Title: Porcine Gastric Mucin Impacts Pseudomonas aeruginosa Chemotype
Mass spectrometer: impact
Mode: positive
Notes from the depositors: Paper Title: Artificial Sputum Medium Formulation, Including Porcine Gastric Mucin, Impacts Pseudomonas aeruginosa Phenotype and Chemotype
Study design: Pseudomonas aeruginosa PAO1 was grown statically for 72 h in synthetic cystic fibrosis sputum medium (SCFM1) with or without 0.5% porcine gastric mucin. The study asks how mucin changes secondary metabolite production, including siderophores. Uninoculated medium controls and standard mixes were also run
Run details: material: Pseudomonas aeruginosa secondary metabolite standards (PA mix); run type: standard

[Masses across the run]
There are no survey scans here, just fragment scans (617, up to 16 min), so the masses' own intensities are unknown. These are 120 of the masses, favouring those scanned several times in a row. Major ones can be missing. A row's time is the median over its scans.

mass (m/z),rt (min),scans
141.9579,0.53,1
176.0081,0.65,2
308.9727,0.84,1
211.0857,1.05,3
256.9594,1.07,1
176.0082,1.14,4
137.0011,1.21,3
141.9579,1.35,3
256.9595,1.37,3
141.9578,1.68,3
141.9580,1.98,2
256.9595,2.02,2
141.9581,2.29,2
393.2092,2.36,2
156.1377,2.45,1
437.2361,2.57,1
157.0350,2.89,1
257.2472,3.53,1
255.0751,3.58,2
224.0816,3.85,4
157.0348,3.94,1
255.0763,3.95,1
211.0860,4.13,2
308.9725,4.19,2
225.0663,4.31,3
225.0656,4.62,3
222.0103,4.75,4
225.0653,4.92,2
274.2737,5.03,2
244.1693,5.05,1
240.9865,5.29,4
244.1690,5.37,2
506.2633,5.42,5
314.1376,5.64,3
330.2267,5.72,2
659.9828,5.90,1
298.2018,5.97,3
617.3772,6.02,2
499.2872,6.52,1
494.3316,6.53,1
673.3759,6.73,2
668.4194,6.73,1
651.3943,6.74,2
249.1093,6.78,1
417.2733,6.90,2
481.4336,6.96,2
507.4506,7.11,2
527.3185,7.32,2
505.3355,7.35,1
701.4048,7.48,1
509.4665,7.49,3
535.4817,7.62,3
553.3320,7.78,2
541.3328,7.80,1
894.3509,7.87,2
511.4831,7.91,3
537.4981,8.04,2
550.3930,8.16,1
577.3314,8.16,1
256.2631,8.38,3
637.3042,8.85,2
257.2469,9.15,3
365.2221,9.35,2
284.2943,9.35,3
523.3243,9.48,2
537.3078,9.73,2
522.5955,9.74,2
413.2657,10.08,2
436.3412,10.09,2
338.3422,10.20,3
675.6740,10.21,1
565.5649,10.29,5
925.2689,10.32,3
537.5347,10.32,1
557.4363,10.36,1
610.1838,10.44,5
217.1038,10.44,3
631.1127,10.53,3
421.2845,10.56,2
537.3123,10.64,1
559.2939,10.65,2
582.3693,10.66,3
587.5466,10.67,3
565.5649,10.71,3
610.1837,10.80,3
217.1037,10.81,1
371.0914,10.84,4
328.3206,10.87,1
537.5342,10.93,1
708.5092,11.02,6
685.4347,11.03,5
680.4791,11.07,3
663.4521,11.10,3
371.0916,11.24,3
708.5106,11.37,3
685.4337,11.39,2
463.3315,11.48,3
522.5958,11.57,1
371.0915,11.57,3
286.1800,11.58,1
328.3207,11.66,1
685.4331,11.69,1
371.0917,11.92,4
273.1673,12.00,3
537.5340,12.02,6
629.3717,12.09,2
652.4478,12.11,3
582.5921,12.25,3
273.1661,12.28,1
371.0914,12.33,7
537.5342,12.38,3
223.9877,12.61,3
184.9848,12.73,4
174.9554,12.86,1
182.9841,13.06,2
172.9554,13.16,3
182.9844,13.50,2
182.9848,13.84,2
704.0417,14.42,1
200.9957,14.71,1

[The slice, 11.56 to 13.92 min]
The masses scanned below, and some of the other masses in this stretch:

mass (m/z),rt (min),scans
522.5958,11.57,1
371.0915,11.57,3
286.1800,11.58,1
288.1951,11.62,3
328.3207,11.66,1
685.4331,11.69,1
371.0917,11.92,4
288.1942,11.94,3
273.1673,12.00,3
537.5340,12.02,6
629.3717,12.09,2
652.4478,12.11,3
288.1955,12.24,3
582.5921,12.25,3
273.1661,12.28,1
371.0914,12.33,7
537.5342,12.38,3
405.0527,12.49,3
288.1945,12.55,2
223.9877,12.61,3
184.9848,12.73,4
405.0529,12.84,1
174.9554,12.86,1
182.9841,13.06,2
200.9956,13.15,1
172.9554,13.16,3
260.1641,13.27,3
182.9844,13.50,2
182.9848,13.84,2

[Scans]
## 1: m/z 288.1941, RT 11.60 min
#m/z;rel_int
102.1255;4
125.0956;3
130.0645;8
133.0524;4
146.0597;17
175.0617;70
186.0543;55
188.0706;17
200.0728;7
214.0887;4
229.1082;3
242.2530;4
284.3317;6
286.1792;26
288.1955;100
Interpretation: Fragment formulas: 188.0706 C11H10NO2+, 146.0597 C9H8NO+. Composition C18H26NO2+; not identified further. Estimated probability 1.00. Likely class: Quinolines and derivatives.

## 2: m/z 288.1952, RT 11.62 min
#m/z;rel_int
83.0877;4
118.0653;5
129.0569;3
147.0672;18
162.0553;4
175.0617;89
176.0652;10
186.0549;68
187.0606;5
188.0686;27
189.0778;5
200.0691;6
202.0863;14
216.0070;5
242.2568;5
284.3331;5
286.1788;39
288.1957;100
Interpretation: Peaks explained: 202.0863 C12H12NO2+, 188.0686 C11H10NO2+, 162.0553 C9H8NO2+, 118.0653 C8H8N+. Composition C18H26NO2+; not identified further. Estimated probability 1.00. Likely class: Quinolines and derivatives.

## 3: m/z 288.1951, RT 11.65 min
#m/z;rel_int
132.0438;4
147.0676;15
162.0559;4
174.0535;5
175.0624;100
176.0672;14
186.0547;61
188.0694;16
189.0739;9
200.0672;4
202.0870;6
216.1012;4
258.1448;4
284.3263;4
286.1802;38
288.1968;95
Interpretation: Composition C18H26NO2+; not identified further. Estimated probability 1.00. Likely class: Quinolines and derivatives.

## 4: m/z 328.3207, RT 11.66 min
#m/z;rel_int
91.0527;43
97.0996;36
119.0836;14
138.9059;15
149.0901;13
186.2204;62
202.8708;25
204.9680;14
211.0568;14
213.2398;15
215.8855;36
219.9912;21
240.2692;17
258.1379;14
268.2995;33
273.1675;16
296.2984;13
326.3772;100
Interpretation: Peaks explained: 268.2995 C18H38N+, 186.2204 C12H28N+, 97.0996 C7H13+, 91.0527 C7H7+. Composition C20H42NO2+; not identified further. Much of the strong signal is not assigned to this ion.

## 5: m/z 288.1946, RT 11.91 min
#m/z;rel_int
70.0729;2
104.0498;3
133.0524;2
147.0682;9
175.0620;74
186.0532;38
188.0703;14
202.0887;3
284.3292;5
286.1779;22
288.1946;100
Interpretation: Composition C18H26NO2+; not identified further. Estimated probability 1.00. Likely class: Quinolines and derivatives.

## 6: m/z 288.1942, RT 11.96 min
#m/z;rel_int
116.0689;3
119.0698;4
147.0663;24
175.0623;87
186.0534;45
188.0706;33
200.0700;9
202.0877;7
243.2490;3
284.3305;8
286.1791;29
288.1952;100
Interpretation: Composition C18H26NO2+; not identified further. Estimated probability 1.00. Likely class: Quinolines and derivatives.

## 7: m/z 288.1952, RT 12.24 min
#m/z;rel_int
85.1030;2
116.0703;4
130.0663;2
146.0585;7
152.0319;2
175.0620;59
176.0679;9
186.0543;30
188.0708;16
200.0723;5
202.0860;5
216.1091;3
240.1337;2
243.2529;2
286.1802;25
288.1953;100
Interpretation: Assigned ions: 202.0860 C12H12NO2+, 188.0708 C11H10NO2+, 146.0585 C9H8NO+, 116.0703 C5H10NO2+. Composition C18H26NO2+; not identified further. Estimated probability 1.00. Likely class: Quinolines and derivatives.

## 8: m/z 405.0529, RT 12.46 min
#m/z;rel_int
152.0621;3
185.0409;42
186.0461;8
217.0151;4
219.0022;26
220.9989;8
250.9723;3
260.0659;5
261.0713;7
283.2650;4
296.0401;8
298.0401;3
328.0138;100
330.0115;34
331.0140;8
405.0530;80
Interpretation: Assigned product ions: 261.0713 C18H13S+, 219.0022 C12H8ClS+, 185.0409 C12H9S+. C24H18ClS2+; most likely C24H18ClS2 as [M]+. No structure assigned. Estimated probability 0.88.
Possible structures for C24H18ClS2 [M]+ (probability): Clc1ccc(Sc2ccc([S+](c3ccccc3)c3ccccc3)cc2)cc1 (in silico) (18%); (4-chlorophenyl)-phenyl-(4-phenylsulfanylphenyl)sulfanium, Clc1ccc([S+](c2ccccc2)c2ccc(Sc3ccccc3)cc2)cc1 (8%); none of these (74%)

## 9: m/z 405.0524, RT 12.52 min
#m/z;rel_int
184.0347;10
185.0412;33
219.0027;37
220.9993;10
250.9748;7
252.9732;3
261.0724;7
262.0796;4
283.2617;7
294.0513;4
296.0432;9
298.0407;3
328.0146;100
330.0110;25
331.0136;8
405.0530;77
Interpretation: C24H18ClS2+; most likely C24H18ClS2 as [M]+. No structure assigned. Estimated probability 0.88.
Possible structures for C24H18ClS2 [M]+ (probability): Clc1ccc(Sc2ccc([S+](c3ccccc3)c3ccccc3)cc2)cc1 (in silico) (18%); (4-chlorophenyl)-phenyl-(4-phenylsulfanylphenyl)sulfanium, Clc1ccc([S+](c2ccccc2)c2ccc(Sc3ccccc3)cc2)cc1 (8%); none of these (74%)

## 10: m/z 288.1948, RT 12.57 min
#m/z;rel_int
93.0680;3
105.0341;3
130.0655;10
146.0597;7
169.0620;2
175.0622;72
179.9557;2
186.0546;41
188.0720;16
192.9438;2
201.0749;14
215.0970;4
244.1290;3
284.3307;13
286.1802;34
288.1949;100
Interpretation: Assigned ions: 146.0597 C9H8NO+, 130.0655 C9H8N+, 105.0341 C7H5O+. Composition C18H26NO2+; not identified further.

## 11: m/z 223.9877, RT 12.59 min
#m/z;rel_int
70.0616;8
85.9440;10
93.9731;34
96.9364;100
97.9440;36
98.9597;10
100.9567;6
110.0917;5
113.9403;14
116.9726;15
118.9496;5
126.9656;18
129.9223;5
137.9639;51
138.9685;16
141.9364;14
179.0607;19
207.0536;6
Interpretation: Reads as inorganic or metal-containing ion. Estimated probability 0.80.

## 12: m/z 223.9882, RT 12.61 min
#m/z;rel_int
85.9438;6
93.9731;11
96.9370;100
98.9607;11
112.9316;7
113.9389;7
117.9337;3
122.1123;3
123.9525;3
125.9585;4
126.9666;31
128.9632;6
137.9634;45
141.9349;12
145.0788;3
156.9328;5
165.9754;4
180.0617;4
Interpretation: Reads as inorganic or metal-containing ion. Estimated probability 0.80.

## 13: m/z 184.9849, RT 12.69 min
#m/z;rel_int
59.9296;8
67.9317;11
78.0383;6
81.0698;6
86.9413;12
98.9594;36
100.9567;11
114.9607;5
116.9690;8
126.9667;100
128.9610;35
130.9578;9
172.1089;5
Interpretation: Reads as inorganic or metal-containing ion. Estimated probability 0.80.

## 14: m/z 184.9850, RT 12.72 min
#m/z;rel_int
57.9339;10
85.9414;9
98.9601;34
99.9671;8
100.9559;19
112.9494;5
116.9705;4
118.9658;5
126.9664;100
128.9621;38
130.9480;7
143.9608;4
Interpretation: Reads as inorganic or metal-containing ion. Estimated probability 0.80.

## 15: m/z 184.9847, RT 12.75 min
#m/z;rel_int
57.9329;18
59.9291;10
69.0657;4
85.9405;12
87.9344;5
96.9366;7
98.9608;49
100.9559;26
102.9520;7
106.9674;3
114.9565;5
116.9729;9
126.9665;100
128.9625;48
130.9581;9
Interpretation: Reads as inorganic or metal-containing ion. Estimated probability 0.80.

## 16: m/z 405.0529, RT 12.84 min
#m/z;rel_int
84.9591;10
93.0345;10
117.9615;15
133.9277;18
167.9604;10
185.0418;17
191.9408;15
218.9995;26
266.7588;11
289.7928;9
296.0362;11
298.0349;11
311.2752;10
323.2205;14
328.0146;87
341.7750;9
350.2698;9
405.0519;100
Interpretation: Best ion formula, uncertain: C24H18ClS2+. This scan alone may not settle the call.

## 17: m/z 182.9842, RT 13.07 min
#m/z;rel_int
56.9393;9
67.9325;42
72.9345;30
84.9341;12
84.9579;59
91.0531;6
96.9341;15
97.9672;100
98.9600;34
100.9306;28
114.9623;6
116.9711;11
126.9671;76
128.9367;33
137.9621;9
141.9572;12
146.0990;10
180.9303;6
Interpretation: Reads as inorganic or metal-containing ion. Estimated probability 0.80.

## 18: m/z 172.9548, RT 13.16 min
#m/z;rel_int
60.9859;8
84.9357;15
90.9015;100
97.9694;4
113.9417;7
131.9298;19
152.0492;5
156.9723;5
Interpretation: Reads as inorganic or metal-containing ion. Estimated probability 0.80.

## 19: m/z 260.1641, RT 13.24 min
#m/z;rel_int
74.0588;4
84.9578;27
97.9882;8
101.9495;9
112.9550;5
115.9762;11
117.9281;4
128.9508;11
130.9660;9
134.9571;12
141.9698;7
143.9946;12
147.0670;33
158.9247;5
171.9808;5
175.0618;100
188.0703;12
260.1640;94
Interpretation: Fragment formulas: 188.0703 C11H10NO2+, 74.0588 C3H8NO+. Tentatively 2-heptyl-3-hydroxy-4(1H)-Quinolone, CCCCCCCc1nc2ccccc2c(O)c1O or a related isomer (C16H21NO2, [M+H]+). Estimated probability 0.58. Likely class: Quinolines and derivatives.
Possible structures for C16H21NO2 [M+H]+ (probability): 2-heptyl-3-hydroxy-4(1H)-Quinolone, CCCCCCCc1nc2ccccc2c(O)c1O (43%); none of these (57%)

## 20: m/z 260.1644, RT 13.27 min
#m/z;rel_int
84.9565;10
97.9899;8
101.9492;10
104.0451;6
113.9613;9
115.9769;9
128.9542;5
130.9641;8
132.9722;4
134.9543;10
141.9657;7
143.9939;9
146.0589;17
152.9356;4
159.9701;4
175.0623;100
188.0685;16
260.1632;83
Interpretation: Fragment formulas: 188.0685 C11H10NO2+, 146.0589 C9H8NO+. C16H22NO2+; most likely C16H21NO2 as [M+H]+. No structure assigned. Estimated probability 0.95. Likely class: Quinolines and derivatives.
Possible structures for C16H21NO2 [M+H]+ (probability): 2-heptyl-3-hydroxy-4(1H)-Quinolone, CCCCCCCc1nc2ccccc2c(O)c1O (10%); none of these (90%)

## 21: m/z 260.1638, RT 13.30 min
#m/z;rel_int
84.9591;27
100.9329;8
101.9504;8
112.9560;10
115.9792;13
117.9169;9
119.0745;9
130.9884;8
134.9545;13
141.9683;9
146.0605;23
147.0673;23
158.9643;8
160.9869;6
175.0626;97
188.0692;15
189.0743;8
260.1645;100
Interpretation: Assigned product ions: 188.0692 C11H10NO2+, 146.0605 C9H8NO+. Tentatively 2-heptyl-3-hydroxy-4(1H)-Quinolone, CCCCCCCc1nc2ccccc2c(O)c1O or a related isomer (C16H21NO2, [M+H]+). Estimated probability 0.58. Likely class: Quinolines and derivatives.
Possible structures for C16H21NO2 [M+H]+ (probability): 2-heptyl-3-hydroxy-4(1H)-Quinolone, CCCCCCCc1nc2ccccc2c(O)c1O (42%); none of these (58%)

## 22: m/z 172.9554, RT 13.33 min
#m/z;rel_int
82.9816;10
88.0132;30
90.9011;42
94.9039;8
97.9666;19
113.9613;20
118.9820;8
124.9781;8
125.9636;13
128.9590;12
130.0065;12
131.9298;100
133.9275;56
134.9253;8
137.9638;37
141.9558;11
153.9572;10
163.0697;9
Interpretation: Reads as inorganic or metal-containing ion. This scan alone may not settle the call. Estimated probability 0.78.

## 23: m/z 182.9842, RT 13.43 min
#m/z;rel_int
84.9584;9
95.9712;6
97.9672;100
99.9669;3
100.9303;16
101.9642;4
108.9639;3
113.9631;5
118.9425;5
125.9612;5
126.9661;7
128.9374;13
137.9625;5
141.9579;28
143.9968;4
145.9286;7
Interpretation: Reads as inorganic or metal-containing ion. Estimated probability 0.80.

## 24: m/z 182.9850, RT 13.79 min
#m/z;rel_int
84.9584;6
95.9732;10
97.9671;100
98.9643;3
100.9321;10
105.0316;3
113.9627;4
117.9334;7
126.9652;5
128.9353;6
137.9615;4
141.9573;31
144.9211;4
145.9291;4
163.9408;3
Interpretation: Reads as inorganic or metal-containing ion. Estimated probability 0.80.

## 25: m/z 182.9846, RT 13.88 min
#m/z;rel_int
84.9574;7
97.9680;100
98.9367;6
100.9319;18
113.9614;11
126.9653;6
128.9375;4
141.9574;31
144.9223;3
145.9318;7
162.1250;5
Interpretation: Reads as inorganic or metal-containing ion. Estimated probability 0.80.

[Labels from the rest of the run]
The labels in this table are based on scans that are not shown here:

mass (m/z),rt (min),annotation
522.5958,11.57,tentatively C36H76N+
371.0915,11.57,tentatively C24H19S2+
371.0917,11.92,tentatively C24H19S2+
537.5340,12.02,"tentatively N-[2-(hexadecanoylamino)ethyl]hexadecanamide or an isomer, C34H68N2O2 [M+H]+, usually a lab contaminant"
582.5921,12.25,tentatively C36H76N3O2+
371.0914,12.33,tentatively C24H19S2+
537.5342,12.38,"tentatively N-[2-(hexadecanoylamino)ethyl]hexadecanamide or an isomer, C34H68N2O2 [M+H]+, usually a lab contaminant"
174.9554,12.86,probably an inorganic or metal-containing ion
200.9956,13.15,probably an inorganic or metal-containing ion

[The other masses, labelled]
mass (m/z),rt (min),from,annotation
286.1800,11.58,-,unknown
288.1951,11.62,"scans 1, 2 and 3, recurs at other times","C18H26NO2+ (perhaps background, or a peak's tail)"
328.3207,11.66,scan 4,probably C20H42NO2+ (the spectrum may be mixed)
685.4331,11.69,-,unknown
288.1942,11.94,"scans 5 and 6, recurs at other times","C18H26NO2+ (perhaps background, or a peak's tail)"
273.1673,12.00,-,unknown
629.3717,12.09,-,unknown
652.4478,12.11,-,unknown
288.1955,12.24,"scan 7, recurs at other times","C18H26NO2+ (perhaps background, or a peak's tail)"
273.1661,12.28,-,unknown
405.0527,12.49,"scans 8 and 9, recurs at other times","probably C24H18ClS2 [M]+ (perhaps background, or a peak's tail)"
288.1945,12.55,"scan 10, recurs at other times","probably C18H26NO2+ (perhaps background, or a peak's tail)"
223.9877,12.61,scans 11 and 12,probably an inorganic or metal-containing ion
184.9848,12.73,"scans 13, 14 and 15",probably an inorganic or metal-containing ion
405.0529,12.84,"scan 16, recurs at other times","tentatively C24H18ClS2+ (perhaps background, or a peak's tail)"
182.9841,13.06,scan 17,probably an inorganic or metal-containing ion
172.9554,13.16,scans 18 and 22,probably an inorganic or metal-containing ion
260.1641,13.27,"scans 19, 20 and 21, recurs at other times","tentatively 2-heptyl-3-hydroxy-4(1H)-Quinolone or an isomer, C16H21NO2 [M+H]+ (perhaps background, or a peak's tail)"
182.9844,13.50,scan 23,probably an inorganic or metal-containing ion
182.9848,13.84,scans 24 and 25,probably an inorganic or metal-containing ion